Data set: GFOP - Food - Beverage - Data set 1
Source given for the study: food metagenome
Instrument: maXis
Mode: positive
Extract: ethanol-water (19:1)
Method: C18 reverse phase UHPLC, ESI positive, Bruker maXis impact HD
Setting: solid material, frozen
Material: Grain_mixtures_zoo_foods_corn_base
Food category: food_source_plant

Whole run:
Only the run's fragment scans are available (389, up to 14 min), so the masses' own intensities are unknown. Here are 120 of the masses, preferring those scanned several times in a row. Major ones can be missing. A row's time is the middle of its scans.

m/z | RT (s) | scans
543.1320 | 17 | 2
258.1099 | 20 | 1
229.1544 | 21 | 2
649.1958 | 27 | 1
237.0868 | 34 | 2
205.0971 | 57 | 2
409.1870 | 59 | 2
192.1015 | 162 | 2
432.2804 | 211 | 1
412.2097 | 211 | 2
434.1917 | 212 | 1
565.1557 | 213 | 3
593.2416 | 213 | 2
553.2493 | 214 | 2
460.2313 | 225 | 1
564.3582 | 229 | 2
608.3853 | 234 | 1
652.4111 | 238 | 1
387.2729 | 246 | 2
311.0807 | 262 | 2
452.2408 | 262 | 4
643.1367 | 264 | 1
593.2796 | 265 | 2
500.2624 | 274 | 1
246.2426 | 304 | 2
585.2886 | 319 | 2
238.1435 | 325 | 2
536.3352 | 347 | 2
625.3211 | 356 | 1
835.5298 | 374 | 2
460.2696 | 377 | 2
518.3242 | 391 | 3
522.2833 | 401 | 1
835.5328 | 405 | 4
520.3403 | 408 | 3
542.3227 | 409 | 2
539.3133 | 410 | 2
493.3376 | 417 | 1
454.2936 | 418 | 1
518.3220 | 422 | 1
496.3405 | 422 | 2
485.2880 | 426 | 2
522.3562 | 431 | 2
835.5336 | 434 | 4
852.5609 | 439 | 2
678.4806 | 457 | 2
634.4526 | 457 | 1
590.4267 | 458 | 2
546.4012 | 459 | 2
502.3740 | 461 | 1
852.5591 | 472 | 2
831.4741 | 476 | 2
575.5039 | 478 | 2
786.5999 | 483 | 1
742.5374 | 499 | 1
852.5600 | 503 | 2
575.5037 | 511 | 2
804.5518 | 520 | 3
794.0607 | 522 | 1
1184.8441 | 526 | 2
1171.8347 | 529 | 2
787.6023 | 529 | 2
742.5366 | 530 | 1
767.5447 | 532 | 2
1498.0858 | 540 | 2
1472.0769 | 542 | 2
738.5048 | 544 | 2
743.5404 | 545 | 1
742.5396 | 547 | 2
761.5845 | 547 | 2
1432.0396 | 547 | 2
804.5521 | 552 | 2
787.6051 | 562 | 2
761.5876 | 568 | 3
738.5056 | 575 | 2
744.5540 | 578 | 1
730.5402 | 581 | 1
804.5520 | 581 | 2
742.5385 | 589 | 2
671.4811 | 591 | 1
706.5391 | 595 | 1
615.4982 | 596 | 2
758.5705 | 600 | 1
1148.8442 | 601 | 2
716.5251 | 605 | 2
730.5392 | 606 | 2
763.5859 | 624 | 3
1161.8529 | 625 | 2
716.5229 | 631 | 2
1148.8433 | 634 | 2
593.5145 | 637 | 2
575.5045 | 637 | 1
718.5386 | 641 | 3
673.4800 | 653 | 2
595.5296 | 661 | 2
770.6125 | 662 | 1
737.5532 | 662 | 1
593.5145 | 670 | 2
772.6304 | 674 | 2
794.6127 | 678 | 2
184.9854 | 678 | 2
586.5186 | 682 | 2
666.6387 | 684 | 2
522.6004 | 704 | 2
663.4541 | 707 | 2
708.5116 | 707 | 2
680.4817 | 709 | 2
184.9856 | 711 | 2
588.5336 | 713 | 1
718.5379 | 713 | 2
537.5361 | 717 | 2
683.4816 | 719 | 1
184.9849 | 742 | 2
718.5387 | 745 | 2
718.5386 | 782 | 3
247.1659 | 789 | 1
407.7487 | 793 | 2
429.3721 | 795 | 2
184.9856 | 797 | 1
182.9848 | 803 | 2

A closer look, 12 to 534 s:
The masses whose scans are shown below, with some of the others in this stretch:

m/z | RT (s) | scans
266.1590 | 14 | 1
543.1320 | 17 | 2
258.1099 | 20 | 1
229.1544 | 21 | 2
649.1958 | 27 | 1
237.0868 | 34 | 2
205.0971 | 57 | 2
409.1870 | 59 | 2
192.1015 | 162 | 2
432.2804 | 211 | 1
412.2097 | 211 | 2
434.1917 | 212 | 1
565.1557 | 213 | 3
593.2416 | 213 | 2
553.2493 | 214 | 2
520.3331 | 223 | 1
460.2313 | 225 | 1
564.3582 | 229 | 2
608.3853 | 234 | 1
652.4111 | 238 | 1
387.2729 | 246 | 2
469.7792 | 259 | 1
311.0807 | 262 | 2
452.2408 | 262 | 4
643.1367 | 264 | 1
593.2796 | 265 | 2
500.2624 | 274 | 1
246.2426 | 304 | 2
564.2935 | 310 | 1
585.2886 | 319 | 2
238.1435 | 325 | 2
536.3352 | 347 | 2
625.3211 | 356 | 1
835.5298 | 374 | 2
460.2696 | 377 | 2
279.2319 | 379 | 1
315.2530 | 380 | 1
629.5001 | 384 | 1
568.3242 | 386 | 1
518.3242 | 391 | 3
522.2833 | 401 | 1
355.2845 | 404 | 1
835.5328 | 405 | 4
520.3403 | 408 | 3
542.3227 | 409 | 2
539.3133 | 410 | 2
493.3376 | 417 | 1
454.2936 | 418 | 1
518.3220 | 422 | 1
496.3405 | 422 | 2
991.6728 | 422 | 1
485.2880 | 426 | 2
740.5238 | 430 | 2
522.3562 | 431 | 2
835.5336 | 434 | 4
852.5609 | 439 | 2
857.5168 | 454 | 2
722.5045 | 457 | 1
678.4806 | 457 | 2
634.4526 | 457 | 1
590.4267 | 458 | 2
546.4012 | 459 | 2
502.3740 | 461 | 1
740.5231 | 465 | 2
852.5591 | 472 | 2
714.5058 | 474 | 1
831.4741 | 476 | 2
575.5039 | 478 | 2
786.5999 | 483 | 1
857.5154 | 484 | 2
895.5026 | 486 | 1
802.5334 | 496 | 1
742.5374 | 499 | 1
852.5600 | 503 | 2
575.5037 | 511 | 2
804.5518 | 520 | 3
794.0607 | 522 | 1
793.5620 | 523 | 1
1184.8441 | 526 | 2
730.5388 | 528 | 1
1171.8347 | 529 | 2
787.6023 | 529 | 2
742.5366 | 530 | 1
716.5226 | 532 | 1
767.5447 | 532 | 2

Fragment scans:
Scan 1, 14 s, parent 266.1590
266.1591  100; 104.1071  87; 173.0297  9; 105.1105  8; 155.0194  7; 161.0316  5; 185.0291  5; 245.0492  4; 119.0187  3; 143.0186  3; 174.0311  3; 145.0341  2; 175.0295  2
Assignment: Tentatively C[N+](C)(C)CCOC1OC(CO)C(O)C(O)C1O or a related isomer (C11H24NO6, [M]+). A better scan would help confirm this. Confidence 0.58.
Peaks:
  104.1071 C5H14NO+
  266.1591 C11H24NO6+ precursor

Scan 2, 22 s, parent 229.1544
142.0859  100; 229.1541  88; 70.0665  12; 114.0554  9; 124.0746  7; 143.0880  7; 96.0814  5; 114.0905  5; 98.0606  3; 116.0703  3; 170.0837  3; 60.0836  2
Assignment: Tentatively Tmap, CC(C(=O)N1CCCC1C(=O)[O-])[N+](C)(C)C (C11H21N2O3, [M]+). Confidence 0.69.
Peaks:
  96.0814 C6H10N+
  114.0554 C5H8NO2+
  114.0905 C6H12NO+
  124.0746 C7H10NO+
  142.0859 C7H12NO2+
  229.1541 C11H21N2O3+ precursor
Possible structures (probability):
  Tmap, CC(C(=O)N1CCCC1C(=O)[O-])[N+](C)(C)C as [M]+ (0.69)
  C[N+](C)(C)CCC(=O)N1CCCC1C(=O)O as [M]+ (in silico) (0.03)
  something else (0.28)

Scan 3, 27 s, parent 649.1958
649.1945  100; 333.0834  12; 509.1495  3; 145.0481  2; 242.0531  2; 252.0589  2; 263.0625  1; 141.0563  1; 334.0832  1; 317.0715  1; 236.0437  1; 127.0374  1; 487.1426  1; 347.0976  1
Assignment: Tentatively COc1cc(OC2OC(COC3OC(COC4OC(CO)C(O)C(O)C4O)C(O)C(O)C3O)C(O)C(O)C2O)ccc1O or a related isomer (C25H38O18, [M+Na]+). Confidence 0.51.
Peaks:
  127.0374 C4H8NaO3+
  242.0531 C12H11NaO4+•
  252.0589 C10H13NaO6+•
  317.0715 C9H17O12+
  333.0834 C13H17O10+
  334.0832 C20H14O5+•
  347.0976 C14H19O10+
  649.1945 C25H38NaO18+ precursor

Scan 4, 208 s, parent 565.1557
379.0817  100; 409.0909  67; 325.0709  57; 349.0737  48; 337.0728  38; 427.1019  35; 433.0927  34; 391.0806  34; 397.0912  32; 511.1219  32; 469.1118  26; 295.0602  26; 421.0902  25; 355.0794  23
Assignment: Composition C26H29O14+; not identified further. Confidence 1.00.
Peaks:
  295.0602 C17H11O5+
  325.0709 C18H13O6+
  349.0737 C13H17O11+
  355.0794 C19H15O7+
  397.0912 C21H17O8+
  421.0902 C23H17O8+
  427.1019 C22H19O9+
  433.0927 C24H17O8+
  469.1118 C24H21O10+
  511.1219 C26H23O11+

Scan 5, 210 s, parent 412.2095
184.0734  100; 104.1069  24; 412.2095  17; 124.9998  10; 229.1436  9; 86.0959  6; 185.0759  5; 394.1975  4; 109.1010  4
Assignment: Tentatively the lipid LPC 9:1;O (C17H34NO8P, [M+H]+). Confidence 0.51.
Peaks:
  86.0959 C5H12N+
  104.1069 C5H14NO+
  124.9998 C2H6O4P+
  229.1436 C12H21O4+
  412.2095 C17H35NO8P+ precursor

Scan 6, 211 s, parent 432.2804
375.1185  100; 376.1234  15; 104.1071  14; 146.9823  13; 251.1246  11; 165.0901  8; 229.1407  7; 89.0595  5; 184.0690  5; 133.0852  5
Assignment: Tentative composition C18H42NO10+. A better scan would help confirm this. Some main peaks are unassigned, so the spectrum may be mixed.

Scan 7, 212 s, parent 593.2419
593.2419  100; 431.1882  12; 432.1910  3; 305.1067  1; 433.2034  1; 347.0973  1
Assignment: Neutral losses: C6H10O5 to 431.1882. Tentative formulas, best first: C30H41O10S+ 0.20. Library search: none.

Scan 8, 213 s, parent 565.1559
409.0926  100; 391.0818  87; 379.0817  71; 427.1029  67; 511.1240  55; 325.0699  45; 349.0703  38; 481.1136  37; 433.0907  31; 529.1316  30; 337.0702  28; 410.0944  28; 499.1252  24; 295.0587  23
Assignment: Composition C26H29O14+; not identified further.

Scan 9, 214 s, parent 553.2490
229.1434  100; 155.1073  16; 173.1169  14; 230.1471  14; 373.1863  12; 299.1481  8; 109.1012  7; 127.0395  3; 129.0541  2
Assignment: Neutral losses: C6H12O6 to 373.1863, C12H20O10 to 229.1434. Small ions: 155.1073 C9H15O2+, 109.1012 C8H13+. No confident formula. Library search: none.

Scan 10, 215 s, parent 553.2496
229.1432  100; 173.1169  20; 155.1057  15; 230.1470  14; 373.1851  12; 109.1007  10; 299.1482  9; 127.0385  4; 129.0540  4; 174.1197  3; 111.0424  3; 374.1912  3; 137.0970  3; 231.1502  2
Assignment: Neutral losses: C6H12O6 to 373.1851, C12H20O10 to 229.1432. Small ions: 109.1007 C8H13+. No confident formula. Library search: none.

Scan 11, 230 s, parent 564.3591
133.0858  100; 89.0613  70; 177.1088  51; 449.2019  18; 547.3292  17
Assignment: Composition C24H54NO13+; not identified further. A better scan would help confirm this. Some main peaks are unassigned, so the spectrum may be mixed.

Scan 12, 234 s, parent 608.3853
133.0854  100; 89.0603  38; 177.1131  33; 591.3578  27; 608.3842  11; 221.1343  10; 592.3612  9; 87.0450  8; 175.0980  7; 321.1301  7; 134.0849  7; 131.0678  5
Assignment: [M+NH4]+ of C26H54O14, probably HO-PEG13-OH, OCCOCCOCCOCCOCCOCCOCCOCCOCCOCCOCCOCCOCCO. Confidence 0.84. Likely class: Organooxygen compounds.
Peaks:
  87.0450 C4H7O2+
  89.0603 C4H9O2+
  133.0854 C6H13O3+
  177.1131 C8H17O4+
  591.3578 C26H55O14+
  608.3842 C26H58NO14+ precursor
Possible structures for C26H54O14 [M+NH4]+ (probability):
  HO-PEG13-OH, OCCOCCOCCOCCOCCOCCOCCOCCOCCOCCOCCOCCOCCO (0.84)
  something else (0.16)

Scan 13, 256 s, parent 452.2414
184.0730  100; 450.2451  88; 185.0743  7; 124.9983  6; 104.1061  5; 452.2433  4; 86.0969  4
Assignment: C20H39NO8P+; most likely C20H38NO8P as [M+H]+. No structure assigned. Confidence 0.74.
Peaks:
  104.1061 C5H14NO+
  452.2433 C20H39NO8P+ precursor

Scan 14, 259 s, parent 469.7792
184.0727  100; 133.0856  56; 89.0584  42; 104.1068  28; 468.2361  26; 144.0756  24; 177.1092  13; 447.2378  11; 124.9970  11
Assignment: Small ions: 144.0756 C5H10N3O2+, 104.1068 C5H14NO+, 89.0584 C4H9O2+. Often a marker: 104.1068 (choline), 89.0584 (polyethylene glycol unit); isomers are possible. No confident formula. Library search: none.

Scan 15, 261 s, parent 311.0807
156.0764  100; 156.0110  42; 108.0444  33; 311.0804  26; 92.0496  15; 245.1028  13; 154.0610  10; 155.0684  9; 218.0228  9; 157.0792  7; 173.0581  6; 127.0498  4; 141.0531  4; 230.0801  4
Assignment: [M+H]+ of C12H14N4O4S, probably Sulfadimethoxine, COc1cc(NS(=O)(=O)c2ccc(N)cc2)nc(OC)n1. Confidence 0.79.
Peaks:
  92.0496 C6H6N+
  108.0444 C6H6NO+
  154.0610 C6H8N3O2+
  156.0110 C6H6NO2S+
  156.0764 C6H10N3O2+
  218.0228 C6H8N3O4S+
  245.1028 C12H13N4O2+
  311.0804 C12H15N4O4S+ precursor
Possible structures for C12H14N4O4S [M+H]+ (probability):
  Sulfadimethoxine, COc1cc(NS(=O)(=O)c2ccc(N)cc2)nc(OC)n1 (0.79)
  sulphamoprine, COc1cc(OC)nc(NS(=O)(=O)c2ccc(N)cc2)n1 (0.09)
  Sulfadoxine, COc1ncnc(NS(=O)(=O)c2ccc(N)cc2)c1OC (0.05)
  something else (0.07)

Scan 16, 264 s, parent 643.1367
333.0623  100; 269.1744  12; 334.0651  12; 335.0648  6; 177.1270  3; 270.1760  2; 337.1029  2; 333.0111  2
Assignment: Comes out with scan 15, and together they fit one molecule, C12H14N4O4S, as [M+H]+ there and [2M+Na]+ here. So this ion is probably C24H28N8NaO8S2+.

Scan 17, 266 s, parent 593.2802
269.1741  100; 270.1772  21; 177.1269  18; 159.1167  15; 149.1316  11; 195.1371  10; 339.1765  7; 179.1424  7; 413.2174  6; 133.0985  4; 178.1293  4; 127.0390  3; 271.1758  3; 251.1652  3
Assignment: Neutral losses: C12H20O10 to 269.1741. Small ions: 159.1167 C12H15+. No confident formula. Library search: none.

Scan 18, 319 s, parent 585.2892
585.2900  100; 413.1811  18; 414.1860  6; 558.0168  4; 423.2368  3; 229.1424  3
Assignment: Neutral losses: C6H10O5 to 423.2368. Tentative formulas, best first: C29H45O12+ 0.14. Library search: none.

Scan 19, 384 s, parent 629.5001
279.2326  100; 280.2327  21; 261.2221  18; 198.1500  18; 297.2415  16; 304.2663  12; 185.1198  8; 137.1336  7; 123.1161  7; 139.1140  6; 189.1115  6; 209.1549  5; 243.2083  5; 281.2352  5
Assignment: Small ions: 123.1161 C9H15+. No confident formula. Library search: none.

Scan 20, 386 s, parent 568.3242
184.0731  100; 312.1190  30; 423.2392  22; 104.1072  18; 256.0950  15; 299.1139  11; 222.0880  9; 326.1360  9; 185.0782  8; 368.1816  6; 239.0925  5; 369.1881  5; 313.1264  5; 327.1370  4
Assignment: Tentatively the lipid PC 18:1;O2 (C26H50NO10P, [M+H]+). Confidence 0.59.
Peaks:
  104.1072 C5H14NO+
  222.0880 C8H17NO4P+
  239.0925 C12H15O5+
  312.1190 C11H23NO7P+
  326.1360 C12H25NO7P+
  368.1816 C15H31NO7P+
  423.2392 C23H35O7+

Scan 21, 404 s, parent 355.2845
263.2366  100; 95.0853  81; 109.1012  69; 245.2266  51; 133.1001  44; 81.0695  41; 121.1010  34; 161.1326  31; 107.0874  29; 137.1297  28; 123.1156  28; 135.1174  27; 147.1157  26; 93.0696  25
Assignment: C21H39O4+; most likely C21H38O4 as [M+H]+. No structure assigned. Confidence 0.94.
Peaks:
  81.0695 C6H9+
  93.0696 C7H9+
  95.0853 C7H11+
  109.1012 C8H13+
  121.1010 C9H13+
  123.1156 C9H15+
  133.1001 C10H13+
  135.1174 C10H15+
  147.1157 C11H15+
  161.1326 C12H17+
  245.2266 C18H29+
  263.2366 C18H31O+

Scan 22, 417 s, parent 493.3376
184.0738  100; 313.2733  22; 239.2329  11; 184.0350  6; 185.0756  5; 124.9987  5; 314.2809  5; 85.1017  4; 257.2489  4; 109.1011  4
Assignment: Neutral losses: C6H12O6 to 313.2733. Tentative formulas, best first: C26H45N4O5+ 0.10. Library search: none.

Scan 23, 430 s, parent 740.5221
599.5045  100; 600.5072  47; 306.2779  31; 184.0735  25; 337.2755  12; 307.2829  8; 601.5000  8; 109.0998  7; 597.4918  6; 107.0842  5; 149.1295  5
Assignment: Composition C41H75NO8P+; not identified further. Confidence 1.00.
Peaks:
  107.0842 C8H11+
  306.2779 C20H36NO+
  599.5045 C39H67O4+

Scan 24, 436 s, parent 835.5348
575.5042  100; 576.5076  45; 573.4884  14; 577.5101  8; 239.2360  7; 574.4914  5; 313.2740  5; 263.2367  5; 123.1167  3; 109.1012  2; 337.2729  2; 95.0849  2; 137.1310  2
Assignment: Tentatively the lipid PI 34:2 (C43H79O13P, [M+H]+). Confidence 0.63.
Peaks:
  239.2360 C16H31O+
  263.2367 C18H31O+
  313.2740 C19H37O3+
  573.4884 C37H65O4+
  575.5042 C37H67O4+

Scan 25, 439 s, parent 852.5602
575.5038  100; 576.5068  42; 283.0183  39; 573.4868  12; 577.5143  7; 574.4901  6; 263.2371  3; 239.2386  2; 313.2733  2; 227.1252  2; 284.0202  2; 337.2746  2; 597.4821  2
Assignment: Tentative composition C43H83NO13P+. Confidence 0.54.
Peaks:
  573.4868 C37H65O4+
  575.5038 C37H67O4+
  577.5143 C37H69O4+

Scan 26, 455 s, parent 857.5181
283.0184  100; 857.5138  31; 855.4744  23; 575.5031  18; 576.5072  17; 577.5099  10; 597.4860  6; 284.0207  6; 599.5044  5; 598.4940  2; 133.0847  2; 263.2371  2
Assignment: C43H79NaO13P+; most likely C43H79O13P as [M+Na]+. No structure assigned. Confidence 0.96.
Peaks:
  283.0184 C6H13NaO9P+
  857.5138 C43H79NaO13P+ precursor

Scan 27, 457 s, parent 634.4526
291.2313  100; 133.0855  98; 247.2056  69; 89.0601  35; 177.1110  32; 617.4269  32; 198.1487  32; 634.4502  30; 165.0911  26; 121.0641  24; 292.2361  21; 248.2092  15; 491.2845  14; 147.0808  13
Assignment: Composition C33H64NO10+; not identified further. Confidence 1.00. Likely class: Phenol ethers.
Peaks:
  89.0601 C4H9O2+
  121.0641 C8H9O+
  133.0855 C6H13O3+
  147.0808 C10H11O+
  165.0911 C10H13O2+
  177.1110 C8H17O4+
  198.1487 C11H20NO2+
  247.2056 C17H27O+
  291.2313 C19H31O2+
  491.2845 C24H43O10+
  617.4269 C33H61O10+
  634.4502 C33H64NO10+ precursor

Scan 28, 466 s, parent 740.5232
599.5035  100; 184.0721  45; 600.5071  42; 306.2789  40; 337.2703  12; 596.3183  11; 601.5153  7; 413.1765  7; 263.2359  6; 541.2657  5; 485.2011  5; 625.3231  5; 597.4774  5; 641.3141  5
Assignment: Composition C41H75NO8P+; not identified further. Confidence 1.00.
Peaks:
  263.2359 C18H31O+
  306.2789 C20H36NO+
  599.5035 C39H67O4+
  601.5153 C39H69O4+

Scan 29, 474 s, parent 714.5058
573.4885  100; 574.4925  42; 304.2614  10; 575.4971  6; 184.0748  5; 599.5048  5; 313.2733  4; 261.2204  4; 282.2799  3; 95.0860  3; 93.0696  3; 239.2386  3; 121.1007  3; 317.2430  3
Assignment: [M+H]+ of PE 34:3, C39H72NO8P (rule-based lipid annotation). Sum composition; the individual chains are not resolved.
Peaks:
  261.2204 C18H29O+
  304.2614 C20H34NO+
  313.2733 C19H37O3+
  573.4885 C37H65O4+

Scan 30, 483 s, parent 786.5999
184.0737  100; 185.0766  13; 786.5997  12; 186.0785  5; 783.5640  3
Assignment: PC 36:2, C44H84NO8P, [M+H]+; phosphatidylcholine by its class-specific fragments.

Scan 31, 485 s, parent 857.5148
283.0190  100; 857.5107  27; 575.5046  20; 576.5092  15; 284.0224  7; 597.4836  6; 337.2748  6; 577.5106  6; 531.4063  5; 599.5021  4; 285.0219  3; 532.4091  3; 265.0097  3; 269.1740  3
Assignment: C43H79NaO13P+; most likely C43H79O13P as [M+Na]+. No structure assigned. Confidence 0.97. Likely class: Glycerophospholipids.
Peaks:
  337.2748 C21H37O3+
  531.4063 C33H55O5+
  575.5046 C37H67O4+
  857.5107 C43H79NaO13P+ precursor

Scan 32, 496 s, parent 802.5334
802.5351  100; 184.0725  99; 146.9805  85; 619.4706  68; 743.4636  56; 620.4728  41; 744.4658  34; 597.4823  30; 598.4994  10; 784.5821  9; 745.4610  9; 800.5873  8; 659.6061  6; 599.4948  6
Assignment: Composition C44H78NNaO8P+; not identified further. Confidence 0.94.
Peaks:
  146.9805 C2H5NaO4P+
  620.4728 C35H68NNaO4P+
  743.4636 C41H69NaO8P+
  744.4658 C41H70NaO8P+•
  802.5351 C44H78NNaO8P+ precursor

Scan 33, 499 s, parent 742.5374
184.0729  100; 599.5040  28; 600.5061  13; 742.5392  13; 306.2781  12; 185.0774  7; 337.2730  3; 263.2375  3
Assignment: Composition C41H77NO8P+; not identified further. Confidence 0.98.
Peaks:
  306.2781 C20H36NO+
  599.5040 C39H67O4+
  742.5392 C41H77NO8P+ precursor

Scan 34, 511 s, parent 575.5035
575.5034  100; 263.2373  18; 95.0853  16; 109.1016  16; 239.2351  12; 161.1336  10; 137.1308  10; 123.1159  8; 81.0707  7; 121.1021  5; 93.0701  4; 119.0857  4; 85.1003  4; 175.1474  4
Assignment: C37H67O4+; most likely C37H68O5 as [M+H-H2O]+. No structure assigned. Confidence 0.92.
Peaks:
  81.0707 C6H9+
  85.1003 C6H13+
  93.0701 C7H9+
  95.0853 C7H11+
  109.1016 C8H13+
  119.0857 C9H11+
  121.1021 C9H13+
  123.1159 C9H15+
  175.1474 C13H19+
  239.2351 C16H31O+
  263.2373 C18H31O+
  575.5034 C37H67O4+ precursor

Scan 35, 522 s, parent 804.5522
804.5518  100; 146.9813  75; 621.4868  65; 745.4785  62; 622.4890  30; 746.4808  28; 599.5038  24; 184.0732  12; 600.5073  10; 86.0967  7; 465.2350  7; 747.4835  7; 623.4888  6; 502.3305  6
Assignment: Composition C44H80NNaO8P+; not identified further. Confidence 0.98.
Peaks:
  86.0967 C5H12N+
  146.9813 C2H5NaO4P+
  465.2350 C23H39NaO6P+
  745.4785 C41H71NaO8P+
  804.5518 C44H80NNaO8P+ precursor

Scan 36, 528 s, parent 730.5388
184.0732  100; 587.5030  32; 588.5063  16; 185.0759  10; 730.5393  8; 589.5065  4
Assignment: PC 32:2, C40H76NO8P, [M+H]+; phosphatidylcholine by its class-specific fragments.
Peaks:
  587.5030 C38H67O4+
  730.5393 C40H77NO8P+ precursor

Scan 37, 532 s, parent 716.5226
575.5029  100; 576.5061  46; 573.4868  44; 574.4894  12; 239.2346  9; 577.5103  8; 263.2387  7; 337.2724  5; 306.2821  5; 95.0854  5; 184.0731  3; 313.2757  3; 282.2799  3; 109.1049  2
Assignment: [M+H]+ of PE 34:2, C39H74NO8P (rule-based lipid annotation).
Peaks:
  95.0854 C7H11+
  337.2724 C21H37O3+
  573.4868 C37H65O4+
  575.5029 C37H67O4+

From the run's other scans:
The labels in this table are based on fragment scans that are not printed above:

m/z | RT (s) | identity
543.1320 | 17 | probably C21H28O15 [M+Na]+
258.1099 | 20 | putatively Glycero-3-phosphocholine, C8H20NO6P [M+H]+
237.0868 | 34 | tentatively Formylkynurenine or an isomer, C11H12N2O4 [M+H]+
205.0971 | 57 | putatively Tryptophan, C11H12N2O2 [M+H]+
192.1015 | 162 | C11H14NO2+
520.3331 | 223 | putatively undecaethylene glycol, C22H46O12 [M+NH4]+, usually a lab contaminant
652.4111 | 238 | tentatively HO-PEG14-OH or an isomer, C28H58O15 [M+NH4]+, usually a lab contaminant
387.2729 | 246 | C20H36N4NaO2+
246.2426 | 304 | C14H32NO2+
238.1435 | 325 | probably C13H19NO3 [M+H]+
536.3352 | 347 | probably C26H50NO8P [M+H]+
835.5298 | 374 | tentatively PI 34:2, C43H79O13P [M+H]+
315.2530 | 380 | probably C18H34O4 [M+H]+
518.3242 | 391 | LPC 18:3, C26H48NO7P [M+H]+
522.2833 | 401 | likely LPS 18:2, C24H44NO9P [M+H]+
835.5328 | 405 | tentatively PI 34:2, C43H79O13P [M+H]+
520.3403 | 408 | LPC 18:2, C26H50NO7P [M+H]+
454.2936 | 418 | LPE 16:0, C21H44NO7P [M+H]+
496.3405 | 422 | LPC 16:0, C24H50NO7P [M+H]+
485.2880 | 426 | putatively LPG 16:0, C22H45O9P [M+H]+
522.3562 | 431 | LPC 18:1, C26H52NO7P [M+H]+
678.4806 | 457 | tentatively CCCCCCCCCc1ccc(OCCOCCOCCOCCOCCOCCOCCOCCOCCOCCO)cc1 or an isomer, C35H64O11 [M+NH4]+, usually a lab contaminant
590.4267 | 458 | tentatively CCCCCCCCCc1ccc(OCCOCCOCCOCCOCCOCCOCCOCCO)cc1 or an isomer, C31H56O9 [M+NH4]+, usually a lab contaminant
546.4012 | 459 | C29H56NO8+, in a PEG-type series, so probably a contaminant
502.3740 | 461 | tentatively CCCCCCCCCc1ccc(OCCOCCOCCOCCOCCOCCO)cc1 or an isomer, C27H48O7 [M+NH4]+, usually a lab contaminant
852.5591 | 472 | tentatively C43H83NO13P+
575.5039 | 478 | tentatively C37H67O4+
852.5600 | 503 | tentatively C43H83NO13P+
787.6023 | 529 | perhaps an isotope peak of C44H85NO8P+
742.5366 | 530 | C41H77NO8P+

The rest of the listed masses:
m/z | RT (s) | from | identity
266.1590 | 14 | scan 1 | tentatively C[N+](C)(C)CCOC1OC(CO)C(O)C(O)C1O or an isomer, C11H24NO6 [M]+
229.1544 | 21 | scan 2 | tentatively Tmap, C11H21N2O3 [M]+
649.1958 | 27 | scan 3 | tentatively COc1cc(OC2OC(COC3OC(COC4OC(CO)C(O)C(O)C4O)C(O)C(O)C3O)C(O)C(O)C2O)ccc1O or an isomer, C25H38O18 [M+Na]+
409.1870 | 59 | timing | probably [2M+H]+ of the molecule that gives 205.0971 (putatively Tryptophan)
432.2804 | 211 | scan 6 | tentatively C18H42NO10+ (the spectrum may be mixed)
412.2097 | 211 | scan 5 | tentatively LPC 9:1;O, C17H34NO8P [M+H]+
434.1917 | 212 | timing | probably [M+Na]+ of the molecule that gives 412.2097 (tentatively LPC 9:1;O)
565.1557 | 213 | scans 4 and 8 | C26H29O14+
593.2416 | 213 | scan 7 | unlabelled
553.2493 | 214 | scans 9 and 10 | unlabelled
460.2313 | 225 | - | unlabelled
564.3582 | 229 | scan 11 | probably C24H54NO13+ (the spectrum may be mixed)
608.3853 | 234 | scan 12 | likely HO-PEG13-OH, C26H54O14 [M+NH4]+, usually a lab contaminant
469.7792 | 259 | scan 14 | unlabelled
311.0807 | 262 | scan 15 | likely Sulfadimethoxine, C12H14N4O4S [M+H]+, often an added standard
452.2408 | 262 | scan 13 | probably C20H38NO8P [M+H]+
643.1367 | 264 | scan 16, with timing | probably [2M+Na]+ of the molecule that gives 311.0807 (likely Sulfadimethoxine), often an added standard
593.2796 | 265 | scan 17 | unlabelled
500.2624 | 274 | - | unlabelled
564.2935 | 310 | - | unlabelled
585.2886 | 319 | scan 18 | unlabelled
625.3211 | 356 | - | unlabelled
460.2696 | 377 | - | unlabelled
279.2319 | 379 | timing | probably [M+H-2H2O]+ of the molecule that gives 315.2530 (C18H34O4)
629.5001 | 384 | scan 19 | unlabelled
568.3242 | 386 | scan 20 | tentatively PC 18:1;O2, C26H50NO10P [M+H]+
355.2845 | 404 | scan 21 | probably C21H38O4 [M+H]+
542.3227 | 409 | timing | probably [M+Na]+ of the molecule that gives 520.3403 (LPC 18:2)
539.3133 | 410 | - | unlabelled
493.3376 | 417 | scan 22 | unlabelled
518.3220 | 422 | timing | probably [M+Na]+ of the molecule that gives 496.3405 (LPC 16:0)
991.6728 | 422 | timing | probably [2M+H]+ of the molecule that gives 496.3405 (LPC 16:0)
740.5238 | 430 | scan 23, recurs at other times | C41H75NO8P+ (perhaps background, or a peak's tail)
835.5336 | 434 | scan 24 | tentatively PI 34:2, C43H79O13P [M+H]+
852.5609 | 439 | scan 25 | tentatively C43H83NO13P+
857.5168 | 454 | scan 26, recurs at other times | probably C43H79O13P [M+Na]+ (perhaps background, or a peak's tail)
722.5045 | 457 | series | probably a PEG-type polymer or detergent, in a series with steps of C2H4O
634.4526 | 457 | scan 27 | C33H64NO10+, in a PEG-type series, so probably a contaminant
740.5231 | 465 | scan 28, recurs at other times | C41H75NO8P+ (perhaps background, or a peak's tail)
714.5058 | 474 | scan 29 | PE 34:3, C39H72NO8P [M+H]+
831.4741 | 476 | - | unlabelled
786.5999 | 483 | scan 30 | PC 36:2, C44H84NO8P [M+H]+
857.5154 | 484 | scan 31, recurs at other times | probably C43H79O13P [M+Na]+ (perhaps background, or a peak's tail)
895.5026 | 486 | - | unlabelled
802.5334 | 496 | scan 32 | C44H78NNaO8P+
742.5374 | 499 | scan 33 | C41H77NO8P+
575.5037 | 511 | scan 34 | probably C37H68O5 [M+H-H2O]+
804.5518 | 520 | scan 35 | C44H80NNaO8P+
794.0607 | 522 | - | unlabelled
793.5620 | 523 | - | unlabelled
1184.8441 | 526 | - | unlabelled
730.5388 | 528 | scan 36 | PC 32:2, C40H76NO8P [M+H]+
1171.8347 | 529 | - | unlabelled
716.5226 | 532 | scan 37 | PE 34:2, C39H74NO8P [M+H]+
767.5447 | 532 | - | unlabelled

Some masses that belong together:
- At 57 s, 2 masses probably come from one molecule, putatively Tryptophan (C11H12N2O2): 205.0971 [M+H]+ and 409.1870 [2M+H]+.
- At 211 s, 2 masses probably come from one molecule, tentatively LPC 9:1;O (C17H34NO8P): 412.2097 [M+H]+ and 434.1917 [M+Na]+.
- At 262 s, 2 masses probably come from one molecule, likely Sulfadimethoxine (C12H14N4O4S), often an added standard: 311.0807 [M+H]+ and 643.1367 [2M+Na]+.
- At 380 s, 2 masses probably come from one molecule, C18H34O4: 315.2530 [M+H]+ and 279.2319 [M+H-2H2O]+.
- At 408 s, 2 masses probably come from one molecule, LPC 18:2 (C26H50NO7P): 520.3403 [M+H]+ and 542.3227 [M+Na]+.
- At 422 s, 3 masses probably come from one molecule, LPC 16:0 (C24H50NO7P): 496.3405 [M+H]+, 518.3220 [M+Na]+ and 991.6728 [2M+H]+.